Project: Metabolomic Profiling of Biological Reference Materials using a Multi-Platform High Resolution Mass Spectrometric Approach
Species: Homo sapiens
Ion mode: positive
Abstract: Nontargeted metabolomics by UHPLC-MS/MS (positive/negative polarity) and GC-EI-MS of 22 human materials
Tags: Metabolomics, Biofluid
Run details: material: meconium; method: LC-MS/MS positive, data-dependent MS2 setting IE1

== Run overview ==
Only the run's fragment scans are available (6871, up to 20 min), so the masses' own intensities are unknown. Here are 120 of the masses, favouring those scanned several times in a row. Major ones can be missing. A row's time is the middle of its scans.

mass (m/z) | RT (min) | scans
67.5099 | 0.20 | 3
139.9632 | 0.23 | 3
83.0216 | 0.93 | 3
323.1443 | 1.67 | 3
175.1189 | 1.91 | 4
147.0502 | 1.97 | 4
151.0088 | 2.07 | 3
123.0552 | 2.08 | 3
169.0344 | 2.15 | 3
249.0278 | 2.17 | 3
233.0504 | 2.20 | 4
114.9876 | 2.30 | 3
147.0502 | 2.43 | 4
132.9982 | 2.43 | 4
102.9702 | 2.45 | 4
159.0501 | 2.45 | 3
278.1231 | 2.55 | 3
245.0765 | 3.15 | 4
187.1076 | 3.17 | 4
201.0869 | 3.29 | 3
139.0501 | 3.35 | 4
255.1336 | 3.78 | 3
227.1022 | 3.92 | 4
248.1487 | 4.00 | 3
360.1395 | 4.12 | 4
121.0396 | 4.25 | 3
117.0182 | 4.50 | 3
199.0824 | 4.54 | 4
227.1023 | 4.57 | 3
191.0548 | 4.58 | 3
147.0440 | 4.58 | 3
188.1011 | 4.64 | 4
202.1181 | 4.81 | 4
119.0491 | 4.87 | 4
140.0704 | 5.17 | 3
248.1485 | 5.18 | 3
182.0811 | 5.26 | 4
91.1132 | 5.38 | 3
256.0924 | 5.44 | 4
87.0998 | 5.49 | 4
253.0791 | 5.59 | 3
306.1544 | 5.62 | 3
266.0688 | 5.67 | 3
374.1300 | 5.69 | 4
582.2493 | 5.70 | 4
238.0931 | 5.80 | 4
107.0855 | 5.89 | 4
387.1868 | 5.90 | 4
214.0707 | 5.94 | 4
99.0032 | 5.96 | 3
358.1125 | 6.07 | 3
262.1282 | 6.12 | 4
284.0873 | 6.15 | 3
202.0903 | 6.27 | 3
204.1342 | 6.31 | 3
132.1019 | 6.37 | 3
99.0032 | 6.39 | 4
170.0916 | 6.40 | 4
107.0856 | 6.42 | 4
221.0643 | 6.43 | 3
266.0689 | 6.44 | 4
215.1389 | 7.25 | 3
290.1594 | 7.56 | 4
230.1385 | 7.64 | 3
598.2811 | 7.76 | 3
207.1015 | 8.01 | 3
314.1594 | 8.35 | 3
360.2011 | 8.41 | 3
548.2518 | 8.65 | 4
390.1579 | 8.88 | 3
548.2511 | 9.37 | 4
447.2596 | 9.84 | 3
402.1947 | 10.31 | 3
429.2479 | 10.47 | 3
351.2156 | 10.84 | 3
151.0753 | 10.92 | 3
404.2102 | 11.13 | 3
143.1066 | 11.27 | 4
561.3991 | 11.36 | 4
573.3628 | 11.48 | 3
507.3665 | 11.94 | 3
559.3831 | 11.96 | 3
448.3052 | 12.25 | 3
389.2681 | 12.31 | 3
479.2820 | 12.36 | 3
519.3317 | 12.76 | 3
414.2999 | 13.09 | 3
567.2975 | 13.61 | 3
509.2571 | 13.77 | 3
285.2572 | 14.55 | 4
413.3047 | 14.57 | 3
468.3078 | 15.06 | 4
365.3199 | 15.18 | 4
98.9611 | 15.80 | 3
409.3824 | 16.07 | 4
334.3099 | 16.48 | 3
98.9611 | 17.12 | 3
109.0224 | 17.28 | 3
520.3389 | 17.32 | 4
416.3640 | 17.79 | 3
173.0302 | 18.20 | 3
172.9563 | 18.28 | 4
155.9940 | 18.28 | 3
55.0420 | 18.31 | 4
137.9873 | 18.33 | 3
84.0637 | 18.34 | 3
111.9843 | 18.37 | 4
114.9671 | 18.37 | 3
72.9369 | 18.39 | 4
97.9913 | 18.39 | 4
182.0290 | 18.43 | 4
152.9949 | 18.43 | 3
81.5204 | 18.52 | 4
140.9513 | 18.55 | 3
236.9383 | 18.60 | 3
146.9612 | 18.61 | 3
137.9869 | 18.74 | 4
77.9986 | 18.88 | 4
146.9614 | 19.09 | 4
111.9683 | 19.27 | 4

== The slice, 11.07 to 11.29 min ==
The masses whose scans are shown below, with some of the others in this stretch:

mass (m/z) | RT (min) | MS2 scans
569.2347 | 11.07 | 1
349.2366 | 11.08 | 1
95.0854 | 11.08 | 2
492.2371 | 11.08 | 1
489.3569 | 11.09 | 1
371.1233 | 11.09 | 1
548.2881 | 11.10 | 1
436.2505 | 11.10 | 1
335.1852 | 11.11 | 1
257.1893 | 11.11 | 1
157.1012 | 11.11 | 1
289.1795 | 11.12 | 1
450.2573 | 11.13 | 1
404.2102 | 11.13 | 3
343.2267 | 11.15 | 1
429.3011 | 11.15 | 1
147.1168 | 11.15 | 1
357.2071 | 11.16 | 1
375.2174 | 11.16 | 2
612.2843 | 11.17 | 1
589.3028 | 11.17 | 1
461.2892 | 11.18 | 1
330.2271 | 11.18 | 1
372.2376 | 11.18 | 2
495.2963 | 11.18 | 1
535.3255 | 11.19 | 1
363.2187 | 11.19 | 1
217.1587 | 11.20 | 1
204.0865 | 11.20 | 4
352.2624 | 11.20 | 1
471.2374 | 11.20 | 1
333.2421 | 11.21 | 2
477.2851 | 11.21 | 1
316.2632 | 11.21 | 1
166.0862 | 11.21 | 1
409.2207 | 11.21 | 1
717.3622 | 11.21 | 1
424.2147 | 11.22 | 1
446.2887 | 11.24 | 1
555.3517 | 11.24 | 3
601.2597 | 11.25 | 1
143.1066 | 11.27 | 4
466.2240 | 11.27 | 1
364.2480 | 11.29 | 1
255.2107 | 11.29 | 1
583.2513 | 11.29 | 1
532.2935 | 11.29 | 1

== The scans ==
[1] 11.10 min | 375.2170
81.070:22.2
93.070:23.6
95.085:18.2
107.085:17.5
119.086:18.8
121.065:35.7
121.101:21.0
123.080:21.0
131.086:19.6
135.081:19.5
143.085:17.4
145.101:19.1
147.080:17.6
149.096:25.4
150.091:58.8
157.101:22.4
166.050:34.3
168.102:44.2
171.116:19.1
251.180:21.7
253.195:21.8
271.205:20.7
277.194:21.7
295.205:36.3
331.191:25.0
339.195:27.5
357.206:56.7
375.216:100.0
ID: Ion formula probably C22H31O5+. This ion alone may not settle the call. (p = 0.67).
Assigned peaks:
375.216 precursor
357.206 C22H29O4+
339.195 C22H27O3+
331.191 C20H27O4+
295.205 C21H27O+
277.194 C21H25+
271.205 C19H27O+
253.195 C19H25+
251.180 C19H23+
171.116 C13H15+
157.101 C12H13+
149.096 C10H13O+
147.080 C10H11O+
145.101 C11H13+
143.085 C11H11+
135.081 C9H11O+
131.086 C10H11+
123.080 C8H11O+
121.101 C9H13+
121.065 C8H9O+
119.086 C9H11+
107.085 C8H11+
95.085 C7H11+
93.070 C7H9+
81.070 C6H9+

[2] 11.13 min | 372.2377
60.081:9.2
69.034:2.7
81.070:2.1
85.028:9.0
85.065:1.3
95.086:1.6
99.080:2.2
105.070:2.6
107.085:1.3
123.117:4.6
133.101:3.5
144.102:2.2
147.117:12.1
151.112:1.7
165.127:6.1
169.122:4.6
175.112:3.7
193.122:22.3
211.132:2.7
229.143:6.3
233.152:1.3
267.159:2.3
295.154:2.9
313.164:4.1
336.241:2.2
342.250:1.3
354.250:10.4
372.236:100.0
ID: acylcarnitine; CAR 12:2;O2; C19H33NO6; [M+H]+.
Assigned peaks:
372.236 precursor
313.164 C16H25O6+
295.154 C16H23O5+
267.159 C15H23O4+
229.143 C12H21O4+
211.132 C12H19O3+
193.122 C12H17O2+
175.112 C12H15O+
169.122 C10H17O2+
165.127 C11H17O+
151.112 C10H15O+
147.117 C11H15+
144.102 C7H14NO2+
133.101 C10H13+
123.117 C9H15+
107.085 C8H11+
105.070 C8H9+
99.080 C6H11O+
95.086 C7H11+
85.065 C5H9O+
85.028 C4H5O2+
81.070 C6H9+
69.034 C4H5O+
60.081 C3H10N+

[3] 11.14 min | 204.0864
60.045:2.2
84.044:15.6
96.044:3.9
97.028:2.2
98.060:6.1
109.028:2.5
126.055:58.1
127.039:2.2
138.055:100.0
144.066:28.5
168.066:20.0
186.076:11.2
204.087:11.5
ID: Composition C8H14NO5+; not identified further. (p = 1.00). Likely class: Organooxygen compounds.
Assigned peaks:
204.087 precursor
186.076 C8H12NO4+
168.066 C8H10NO3+
144.066 C6H10NO3+
138.055 C7H8NO2+
126.055 C6H8NO2+
98.060 C5H8NO+
84.044 C4H6NO+

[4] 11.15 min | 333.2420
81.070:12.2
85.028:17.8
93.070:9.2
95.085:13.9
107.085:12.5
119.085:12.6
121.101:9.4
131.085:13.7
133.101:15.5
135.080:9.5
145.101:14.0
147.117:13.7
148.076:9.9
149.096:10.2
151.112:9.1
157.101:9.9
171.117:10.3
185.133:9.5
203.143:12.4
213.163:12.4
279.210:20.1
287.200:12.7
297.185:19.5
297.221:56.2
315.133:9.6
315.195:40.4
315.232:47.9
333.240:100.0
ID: Mass differences fit H2O to 315.232, 2 H2O to 297.221, C2H6O to 287.200, 3 H2O to 279.210. Fragments with one fitting formula: 171.117 C13H15+, 157.101 C12H13+, 151.112 C10H15O+, 149.096 C10H13O+, 147.117 C11H15+, 145.101 C11H13+, 135.080 C9H11O+, 133.101 C10H13+, 131.085 C10H11+, 121.101 C9H13+, 119.085 C9H11+, 107.085 C8H11+, 95.085 C7H11+, 93.070 C7H9+, 85.028 C4H5O2+, 81.070 C6H9+. Formula: undetermined. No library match.

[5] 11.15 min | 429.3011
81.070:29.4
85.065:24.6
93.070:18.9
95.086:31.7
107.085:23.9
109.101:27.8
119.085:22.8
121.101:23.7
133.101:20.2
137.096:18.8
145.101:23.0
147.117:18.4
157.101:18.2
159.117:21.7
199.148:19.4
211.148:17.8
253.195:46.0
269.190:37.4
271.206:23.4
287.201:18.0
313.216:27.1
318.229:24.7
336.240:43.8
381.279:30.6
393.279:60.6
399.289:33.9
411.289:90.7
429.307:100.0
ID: Fragments with one fitting formula: 159.117 C12H15+, 157.101 C12H13+, 147.117 C11H15+, 145.101 C11H13+, 137.096 C9H13O+, 133.101 C10H13+, 121.101 C9H13+, 119.085 C9H11+, 109.101 C8H13+, 107.085 C8H11+, 95.086 C7H11+, 93.070 C7H9+, 85.065 C5H9O+, 81.070 C6H9+. Formula: undetermined. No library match.

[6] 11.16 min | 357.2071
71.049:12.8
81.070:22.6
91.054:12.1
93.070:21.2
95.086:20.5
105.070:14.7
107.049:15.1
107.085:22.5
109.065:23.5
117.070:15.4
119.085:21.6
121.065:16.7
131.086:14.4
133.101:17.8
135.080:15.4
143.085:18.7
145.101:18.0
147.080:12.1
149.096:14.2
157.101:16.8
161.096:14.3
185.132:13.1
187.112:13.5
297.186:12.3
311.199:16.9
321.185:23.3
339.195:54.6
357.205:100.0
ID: Ion formula probably C22H29O4+. May be an in-source fragment. (p = 0.79).
Assigned peaks:
357.205 precursor
339.195 C22H27O3+
321.185 C22H25O2+
297.186 C20H25O2+
187.112 C13H15O+
185.132 C14H17+
161.096 C11H13O+
157.101 C12H13+
149.096 C10H13O+
147.080 C10H11O+
145.101 C11H13+
143.085 C11H11+
135.080 C9H11O+
133.101 C10H13+
131.086 C10H11+
121.065 C8H9O+
119.085 C9H11+
117.070 C9H9+
109.065 C7H9O+
107.085 C8H11+
107.049 C7H7O+
105.070 C8H9+
95.086 C7H11+
93.070 C7H9+
91.054 C7H7+
81.070 C6H9+
71.049 C4H7O+

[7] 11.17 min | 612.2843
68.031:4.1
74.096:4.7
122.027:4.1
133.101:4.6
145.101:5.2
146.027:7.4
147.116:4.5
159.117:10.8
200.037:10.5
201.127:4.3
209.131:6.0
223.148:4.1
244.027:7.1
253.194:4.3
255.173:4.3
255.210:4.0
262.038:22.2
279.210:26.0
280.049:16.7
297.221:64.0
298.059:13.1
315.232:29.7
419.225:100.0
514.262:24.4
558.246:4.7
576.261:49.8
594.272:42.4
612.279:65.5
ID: Fragments with one fitting formula: 159.117 C12H15+, 145.101 C11H13+. Ranked ion formulas (unconfirmed): C30H46NO10S+, score 0.38. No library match.

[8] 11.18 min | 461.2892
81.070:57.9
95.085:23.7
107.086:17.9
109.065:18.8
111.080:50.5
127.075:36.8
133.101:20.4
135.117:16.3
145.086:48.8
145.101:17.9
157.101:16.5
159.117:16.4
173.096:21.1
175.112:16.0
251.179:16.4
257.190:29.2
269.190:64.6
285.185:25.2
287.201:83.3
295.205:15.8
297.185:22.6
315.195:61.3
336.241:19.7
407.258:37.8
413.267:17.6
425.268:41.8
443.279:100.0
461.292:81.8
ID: Composition C27H41O6+; not identified further. (p = 0.99).
Assigned peaks:
461.292 precursor
443.279 C27H39O5+
425.268 C27H37O4+
413.267 C26H37O4+
407.258 C27H35O3+
315.195 C20H27O3+
297.185 C20H25O2+
295.205 C21H27O+
287.201 C19H27O2+
285.185 C19H25O2+
269.190 C19H25O+
257.190 C18H25O+
251.179 C19H23+
175.112 C12H15O+
173.096 C12H13O+
159.117 C12H15+
157.101 C12H13+
145.101 C11H13+
145.086 C7H13O3+
135.117 C10H15+
133.101 C10H13+
127.075 C7H11O2+
111.080 C7H11O+
109.065 C7H9O+
107.086 C8H11+
95.085 C7H11+
81.070 C6H9+

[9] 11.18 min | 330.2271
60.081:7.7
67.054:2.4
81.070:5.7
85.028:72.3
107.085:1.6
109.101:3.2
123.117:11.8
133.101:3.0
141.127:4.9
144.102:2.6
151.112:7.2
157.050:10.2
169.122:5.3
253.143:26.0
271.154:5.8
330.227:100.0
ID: [M+H]+ of CAR 10:1;O, C17H31NO5 (rule-based lipid annotation). The places of the oxygens and of any double bond are not determined.
Assigned peaks:
330.227 precursor
271.154 C14H23O5+
253.143 C14H21O4+
169.122 C10H17O2+
157.050 C7H9O4+
151.112 C10H15O+
141.127 C9H17O+
133.101 C10H13+
123.117 C9H15+
109.101 C8H13+
85.028 C4H5O2+
81.070 C6H9+
60.081 C3H10N+

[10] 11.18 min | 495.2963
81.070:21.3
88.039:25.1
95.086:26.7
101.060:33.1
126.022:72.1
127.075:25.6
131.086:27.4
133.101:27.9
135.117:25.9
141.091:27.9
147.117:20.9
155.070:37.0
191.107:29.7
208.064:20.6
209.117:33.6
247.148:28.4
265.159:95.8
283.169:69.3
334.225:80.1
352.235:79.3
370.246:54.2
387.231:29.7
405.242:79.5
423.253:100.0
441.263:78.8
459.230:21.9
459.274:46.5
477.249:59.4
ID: Fragments with one fitting formula: 155.070 C8H11O3+, 147.117 C11H15+, 141.091 C8H13O2+, 135.117 C10H15+, 133.101 C10H13+, 131.086 C10H11+, 127.075 C7H11O2+, 101.060 C5H9O2+, 95.086 C7H11+, 88.039 C3H6NO2+, 81.070 C6H9+. Ranked ion formulas (unconfirmed): C28H39N4O4+, score 0.11. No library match.

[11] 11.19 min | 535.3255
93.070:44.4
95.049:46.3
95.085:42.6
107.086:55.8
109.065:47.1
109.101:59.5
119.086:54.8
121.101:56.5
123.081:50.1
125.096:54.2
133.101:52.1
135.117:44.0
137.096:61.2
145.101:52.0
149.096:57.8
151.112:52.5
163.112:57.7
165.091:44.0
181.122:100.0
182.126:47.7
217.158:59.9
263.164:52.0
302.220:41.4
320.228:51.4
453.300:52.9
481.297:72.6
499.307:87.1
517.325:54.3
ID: Ion formula probably C30H47O8+. (p = 0.61).
Assigned peaks:
499.307 C30H43O6+
453.300 C29H41O4+
263.164 C16H23O3+
217.158 C15H21O+
181.122 C11H17O2+
165.091 C10H13O2+
163.112 C11H15O+
151.112 C10H15O+
149.096 C10H13O+
145.101 C11H13+
137.096 C9H13O+
135.117 C10H15+
133.101 C10H13+
125.096 C8H13O+
123.081 C8H11O+
121.101 C9H13+
119.086 C9H11+
109.101 C8H13+
109.065 C7H9O+
107.086 C8H11+
95.085 C7H11+
95.049 C6H7O+
93.070 C7H9+
Candidates for C30H46O8 [M+H]+, with the chance of each:
0.14 Cucurbitacin H, CC1(C)C(=O)C(O)CC2C1=CCC1C2(C)C(=O)CC2(C)C(C(C)(O)C(=O)CC(O)C(C)(C)O)C(O)CC12C
0.06 CC(C)(O)C(O)CC(=O)C(C)(O)C1C(O)CC2(C)C3CC=C4C(CC(=O)C(O)C4(C)C)C3(C)C(=O)CC12C
0.80 other

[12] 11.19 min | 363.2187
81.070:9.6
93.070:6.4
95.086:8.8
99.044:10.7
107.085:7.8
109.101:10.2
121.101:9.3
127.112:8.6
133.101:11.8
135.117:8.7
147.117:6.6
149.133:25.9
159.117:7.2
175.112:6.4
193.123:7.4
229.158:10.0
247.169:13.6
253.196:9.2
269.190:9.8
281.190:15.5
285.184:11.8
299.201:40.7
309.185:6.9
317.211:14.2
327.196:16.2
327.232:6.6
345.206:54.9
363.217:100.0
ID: Fragments with one fitting formula: 159.117 C12H15+, 149.133 C11H17+, 147.117 C11H15+, 135.117 C10H15+, 133.101 C10H13+, 127.112 C8H15O+, 121.101 C9H13+, 109.101 C8H13+, 107.085 C8H11+, 99.044 C5H7O2+, 95.086 C7H11+, 93.070 C7H9+, 81.070 C6H9+. Formula: undetermined. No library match.

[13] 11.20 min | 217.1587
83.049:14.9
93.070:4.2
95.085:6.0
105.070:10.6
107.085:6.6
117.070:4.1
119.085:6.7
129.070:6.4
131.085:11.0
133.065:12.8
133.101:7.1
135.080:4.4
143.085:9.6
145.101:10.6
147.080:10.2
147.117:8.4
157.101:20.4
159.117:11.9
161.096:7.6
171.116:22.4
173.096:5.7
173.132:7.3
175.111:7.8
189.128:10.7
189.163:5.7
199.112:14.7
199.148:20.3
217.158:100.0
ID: Composition C15H21O+; not identified further. (p = 1.00).
Assigned peaks:
217.158 precursor
199.148 C15H19+
189.163 C14H21+
189.128 C13H17O+
175.111 C12H15O+
173.132 C13H17+
173.096 C12H13O+
171.116 C13H15+
161.096 C11H13O+
159.117 C12H15+
157.101 C12H13+
147.117 C11H15+
147.080 C10H11O+
145.101 C11H13+
143.085 C11H11+
135.080 C9H11O+
133.101 C10H13+
133.065 C9H9O+
131.085 C10H11+
129.070 C10H9+
119.085 C9H11+
117.070 C9H9+
107.085 C8H11+
105.070 C8H9+
95.085 C7H11+
93.070 C7H9+
83.049 C5H7O+

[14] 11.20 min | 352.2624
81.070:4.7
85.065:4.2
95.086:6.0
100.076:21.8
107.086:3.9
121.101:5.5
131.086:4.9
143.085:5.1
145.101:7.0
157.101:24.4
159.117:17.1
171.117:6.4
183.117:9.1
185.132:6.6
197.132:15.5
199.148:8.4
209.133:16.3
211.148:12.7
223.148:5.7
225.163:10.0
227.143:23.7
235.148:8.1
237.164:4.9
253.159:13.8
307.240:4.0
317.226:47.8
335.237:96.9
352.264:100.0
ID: Ion formula probably C24H34NO+. (p = 0.59).
Assigned peaks:
352.264 precursor
335.237 C24H31O+
317.226 C24H29+
253.159 C18H21O+
237.164 C18H21+
235.148 C18H19+
227.143 C16H19O+
225.163 C17H21+
223.148 C17H19+
211.148 C16H19+
209.133 C16H17+
199.148 C15H19+
197.132 C15H17+
185.132 C14H17+
183.117 C14H15+
171.117 C13H15+
159.117 C12H15+
157.101 C12H13+
145.101 C11H13+
143.085 C11H11+
131.086 C10H11+
121.101 C9H13+
107.086 C8H11+
100.076 C5H10NO+
95.086 C7H11+
85.065 C5H9O+
81.070 C6H9+

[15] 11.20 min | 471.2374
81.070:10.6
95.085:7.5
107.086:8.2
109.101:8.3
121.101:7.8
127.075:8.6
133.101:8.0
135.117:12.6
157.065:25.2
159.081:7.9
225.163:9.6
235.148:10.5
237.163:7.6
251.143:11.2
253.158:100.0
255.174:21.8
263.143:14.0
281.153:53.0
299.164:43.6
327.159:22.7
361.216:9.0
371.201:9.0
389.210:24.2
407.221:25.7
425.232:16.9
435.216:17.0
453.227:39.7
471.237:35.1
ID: Composition C27H35O7+; not identified further. (p = 0.98).
Assigned peaks:
471.237 precursor
453.227 C27H33O6+
435.216 C27H31O5+
425.232 C26H33O5+
407.221 C26H31O4+
389.210 C26H29O3+
371.201 C26H27O2+
361.216 C25H29O2+
327.159 C20H23O4+
299.164 C19H23O3+
281.153 C19H21O2+
263.143 C19H19O+
255.174 C18H23O+
253.158 C18H21O+
251.143 C18H19O+
237.163 C18H21+
235.148 C18H19+
225.163 C17H21+
159.081 C11H11O+
157.065 C11H9O+
135.117 C10H15+
133.101 C10H13+
127.075 C7H11O2+
121.101 C9H13+
109.101 C8H13+
107.086 C8H11+
95.085 C7H11+
81.070 C6H9+

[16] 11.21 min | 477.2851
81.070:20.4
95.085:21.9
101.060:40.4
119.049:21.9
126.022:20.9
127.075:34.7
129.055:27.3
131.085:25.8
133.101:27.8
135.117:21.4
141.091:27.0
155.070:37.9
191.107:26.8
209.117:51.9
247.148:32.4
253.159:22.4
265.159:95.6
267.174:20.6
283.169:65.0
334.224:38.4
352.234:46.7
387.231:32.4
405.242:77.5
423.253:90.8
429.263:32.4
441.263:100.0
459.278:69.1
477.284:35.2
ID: Ion formula probably C27H41O7+. (p = 0.69).
Assigned peaks:
477.284 precursor
441.263 C27H37O5+
429.263 C26H37O5+
423.253 C27H35O4+
405.242 C27H33O3+
387.231 C27H31O2+
283.169 C19H23O2+
267.174 C19H23O+
253.159 C18H21O+
247.148 C19H19+
209.117 C12H17O3+
191.107 C12H15O2+
155.070 C8H11O3+
141.091 C8H13O2+
135.117 C10H15+
133.101 C10H13+
131.085 C10H11+
129.055 C6H9O3+
127.075 C7H11O2+
119.049 C8H7O+
101.060 C5H9O2+
95.085 C7H11+
81.070 C6H9+
Candidates for C27H40O7 [M+H]+, with the chance of each:
0.21 lucidenic acid C, CC(CCC(=O)O)C1CC(=O)C2(C)C3=C(C(=O)C(O)C12C)C1(C)CCC(O)C(C)(C)C1CC3O
0.04 20-hydroxylucidenic acid N, CC(O)(CCC(=O)O)C1CC(=O)C2(C)C3=C(C(=O)CC12C)C1(C)CCC(O)C(C)(C)C1CC3O
0.04 Lucidenic acid H, CC(CCC(=O)O)C1CC(=O)C2(C)C3=C(C(=O)CC12C)C1(C)CCC(O)C(C)(CO)C1CC3O
0.71 other

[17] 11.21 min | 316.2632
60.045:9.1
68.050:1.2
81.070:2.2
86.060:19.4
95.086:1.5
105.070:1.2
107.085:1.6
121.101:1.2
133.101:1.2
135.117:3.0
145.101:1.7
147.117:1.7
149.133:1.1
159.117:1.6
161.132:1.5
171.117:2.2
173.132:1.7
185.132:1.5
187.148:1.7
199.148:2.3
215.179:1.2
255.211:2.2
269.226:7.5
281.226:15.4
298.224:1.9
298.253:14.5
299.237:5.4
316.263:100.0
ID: Likely formula C21H33NO ([M+H]+, ion C21H34NO+). (p = 0.85).
Assigned peaks:
316.263 precursor
299.237 C21H31O+
298.253 C21H32N+
281.226 C21H29+
269.226 C20H29+
255.211 C19H27+
215.179 C16H23+
199.148 C15H19+
187.148 C14H19+
185.132 C14H17+
173.132 C13H17+
171.117 C13H15+
161.132 C12H17+
159.117 C12H15+
149.133 C11H17+
147.117 C11H15+
145.101 C11H13+
135.117 C10H15+
133.101 C10H13+
121.101 C9H13+
107.085 C8H11+
105.070 C8H9+
95.086 C7H11+
86.060 C4H8NO+
81.070 C6H9+
68.050 C4H6N+
60.045 C2H6NO+
Candidates for C21H33NO [M+H]+, with the chance of each:
0.18 CC12CCC(O)CC1=CCC1C2CCC2(C)C(C3CN3)CCC12
0.06 CC1NCC23CCC4C(CC=C5CC(O)CCC54C)C2CCC13
0.76 other

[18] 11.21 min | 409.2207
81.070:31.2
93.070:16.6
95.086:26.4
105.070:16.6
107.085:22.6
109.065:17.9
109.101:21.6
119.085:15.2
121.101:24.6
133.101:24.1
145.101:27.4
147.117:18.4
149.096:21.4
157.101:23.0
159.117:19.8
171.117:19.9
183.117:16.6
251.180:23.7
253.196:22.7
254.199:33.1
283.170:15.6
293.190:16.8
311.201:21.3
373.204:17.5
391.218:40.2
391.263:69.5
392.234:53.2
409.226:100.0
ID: Fragments with one fitting formula: 171.117 C13H15+, 159.117 C12H15+, 157.101 C12H13+, 149.096 C10H13O+, 147.117 C11H15+, 145.101 C11H13+, 133.101 C10H13+, 121.101 C9H13+, 119.085 C9H11+, 109.101 C8H13+, 109.065 C7H9O+, 107.085 C8H11+, 105.070 C8H9+, 95.086 C7H11+, 93.070 C7H9+, 81.070 C6H9+. Formula: undetermined. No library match.

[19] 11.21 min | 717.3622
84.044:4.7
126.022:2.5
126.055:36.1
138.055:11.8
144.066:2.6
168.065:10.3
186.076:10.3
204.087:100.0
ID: Fragments with one fitting formula: 168.065 C8H10NO3+, 138.055 C7H8NO2+, 126.055 C6H8NO2+. Ranked ion formulas (unconfirmed): C34H57N2O12S+, score 0.33. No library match.

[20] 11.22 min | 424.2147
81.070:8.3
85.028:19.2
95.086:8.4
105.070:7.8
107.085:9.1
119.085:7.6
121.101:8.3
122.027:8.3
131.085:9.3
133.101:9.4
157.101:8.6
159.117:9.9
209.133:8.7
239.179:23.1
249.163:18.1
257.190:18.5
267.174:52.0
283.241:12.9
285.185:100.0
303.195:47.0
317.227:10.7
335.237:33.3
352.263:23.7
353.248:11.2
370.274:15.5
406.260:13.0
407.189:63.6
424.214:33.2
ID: Ion formula probably C22H34NO5S+. (p = 0.79).
Assigned peaks:
424.214 precursor
407.189 C22H31O5S+
303.195 C19H27O3+
285.185 C19H25O2+
283.241 C21H31+
267.174 C19H23O+
257.190 C18H25O+
249.163 C19H21+
239.179 C18H23+
209.133 C16H17+
159.117 C12H15+
157.101 C12H13+
133.101 C10H13+
131.085 C10H11+
122.027 C3H8NO2S+
121.101 C9H13+
119.085 C9H11+
107.085 C8H11+
105.070 C8H9+
95.086 C7H11+
85.028 C4H5O2+
81.070 C6H9+

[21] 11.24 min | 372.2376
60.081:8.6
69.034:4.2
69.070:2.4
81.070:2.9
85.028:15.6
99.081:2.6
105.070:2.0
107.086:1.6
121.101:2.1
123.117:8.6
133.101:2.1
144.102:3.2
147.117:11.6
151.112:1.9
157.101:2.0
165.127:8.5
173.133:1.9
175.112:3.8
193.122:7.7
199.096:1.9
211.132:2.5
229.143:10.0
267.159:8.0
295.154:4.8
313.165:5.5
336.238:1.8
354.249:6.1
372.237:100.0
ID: acylcarnitine; CAR 12:2;O2; C19H33NO6; [M+H]+.
Assigned peaks:
372.237 precursor
313.165 C16H25O6+
295.154 C16H23O5+
267.159 C15H23O4+
229.143 C12H21O4+
199.096 C10H15O4+
193.122 C12H17O2+
175.112 C12H15O+
173.133 C13H17+
165.127 C11H17O+
157.101 C12H13+
151.112 C10H15O+
147.117 C11H15+
144.102 C7H14NO2+
133.101 C10H13+
123.117 C9H15+
121.101 C9H13+
107.086 C8H11+
105.070 C8H9+
99.081 C6H11O+
85.028 C4H5O2+
81.070 C6H9+
69.070 C5H9+
69.034 C4H5O+
60.081 C3H10N+

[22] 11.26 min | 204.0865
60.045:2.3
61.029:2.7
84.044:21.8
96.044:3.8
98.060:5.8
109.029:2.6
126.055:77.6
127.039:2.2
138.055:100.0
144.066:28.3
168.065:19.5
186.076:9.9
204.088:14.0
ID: Composition C8H14NO5+; not identified further. (p = 1.00). Likely class: Organooxygen compounds.
Assigned peaks:
204.088 precursor
186.076 C8H12NO4+
168.065 C8H10NO3+
144.066 C6H10NO3+
138.055 C7H8NO2+
126.055 C6H8NO2+
98.060 C5H8NO+
84.044 C4H6NO+

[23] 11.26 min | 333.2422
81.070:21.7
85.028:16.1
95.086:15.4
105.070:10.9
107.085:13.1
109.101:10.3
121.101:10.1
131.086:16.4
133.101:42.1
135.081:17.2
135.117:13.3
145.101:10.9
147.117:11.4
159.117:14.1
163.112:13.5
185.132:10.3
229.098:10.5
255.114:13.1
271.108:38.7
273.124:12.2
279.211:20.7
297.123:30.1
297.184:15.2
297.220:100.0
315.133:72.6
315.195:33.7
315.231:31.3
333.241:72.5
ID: Composition C21H33O3+; not identified further. (p = 1.00). Likely class: Steroids and steroid derivatives.
Assigned peaks:
333.241 precursor
315.231 C21H31O2+
297.220 C21H29O+
279.211 C21H27+
185.132 C14H17+
163.112 C11H15O+
159.117 C12H15+
147.117 C11H15+
145.101 C11H13+
135.117 C10H15+
135.081 C9H11O+
133.101 C10H13+
131.086 C10H11+
121.101 C9H13+
109.101 C8H13+
107.085 C8H11+
105.070 C8H9+
95.086 C7H11+
85.028 C4H5O2+
81.070 C6H9+
Candidates for C21H32O3 [M+H]+, with the chance of each:
0.22 Alfaxalone, CC(=O)C1CCC2C3CCC4CC(O)CCC4(C)C3C(=O)CC12C
0.09 CC1OC2C(=O)C3C(CCC4CC(O)CCC43C)C3CCC1C23C
0.08 17alpha-hydroxypregnenolone, CC(=O)C1(O)CCC2C3CC=C4CC(O)CCC4(C)C3CCC21C
0.61 other

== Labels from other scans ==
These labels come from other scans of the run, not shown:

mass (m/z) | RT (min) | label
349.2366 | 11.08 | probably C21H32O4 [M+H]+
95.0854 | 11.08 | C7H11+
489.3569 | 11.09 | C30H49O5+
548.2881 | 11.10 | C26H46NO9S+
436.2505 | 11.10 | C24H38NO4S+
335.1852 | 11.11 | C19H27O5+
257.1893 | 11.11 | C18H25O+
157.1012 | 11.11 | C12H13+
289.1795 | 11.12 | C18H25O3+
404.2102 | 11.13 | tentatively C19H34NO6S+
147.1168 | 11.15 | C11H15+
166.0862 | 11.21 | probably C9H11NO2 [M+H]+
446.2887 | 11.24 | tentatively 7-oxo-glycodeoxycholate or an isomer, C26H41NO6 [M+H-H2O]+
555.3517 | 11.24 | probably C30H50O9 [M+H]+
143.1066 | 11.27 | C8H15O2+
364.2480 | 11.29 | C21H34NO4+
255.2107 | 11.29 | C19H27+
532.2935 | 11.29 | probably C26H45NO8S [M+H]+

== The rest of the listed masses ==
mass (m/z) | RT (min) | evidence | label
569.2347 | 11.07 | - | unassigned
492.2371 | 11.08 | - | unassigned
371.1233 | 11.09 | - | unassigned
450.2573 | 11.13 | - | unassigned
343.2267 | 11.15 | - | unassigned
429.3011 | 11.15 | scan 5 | unassigned
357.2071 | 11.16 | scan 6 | tentatively C22H29O4+
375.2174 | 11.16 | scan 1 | tentatively C22H31O5+
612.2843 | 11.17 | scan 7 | unassigned
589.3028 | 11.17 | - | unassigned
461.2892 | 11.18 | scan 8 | C27H41O6+
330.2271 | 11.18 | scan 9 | CAR 10:1;O, C17H31NO5 [M+H]+
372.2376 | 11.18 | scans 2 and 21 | CAR 12:2;O2, C19H33NO6 [M+H]+
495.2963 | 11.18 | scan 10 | unassigned
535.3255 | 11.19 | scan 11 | tentatively C30H47O8+
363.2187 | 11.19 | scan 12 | unassigned
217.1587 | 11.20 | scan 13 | C15H21O+
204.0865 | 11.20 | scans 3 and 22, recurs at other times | C8H14NO5+ (perhaps background, or a peak's tail)
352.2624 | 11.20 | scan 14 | tentatively C24H34NO+
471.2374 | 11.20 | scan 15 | C27H35O7+
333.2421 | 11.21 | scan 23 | C21H33O3+
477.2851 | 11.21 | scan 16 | tentatively C27H41O7+
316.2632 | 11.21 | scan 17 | probably C21H33NO [M+H]+
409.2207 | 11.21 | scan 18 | unassigned
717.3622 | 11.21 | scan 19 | unassigned
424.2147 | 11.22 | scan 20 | tentatively C22H34NO5S+
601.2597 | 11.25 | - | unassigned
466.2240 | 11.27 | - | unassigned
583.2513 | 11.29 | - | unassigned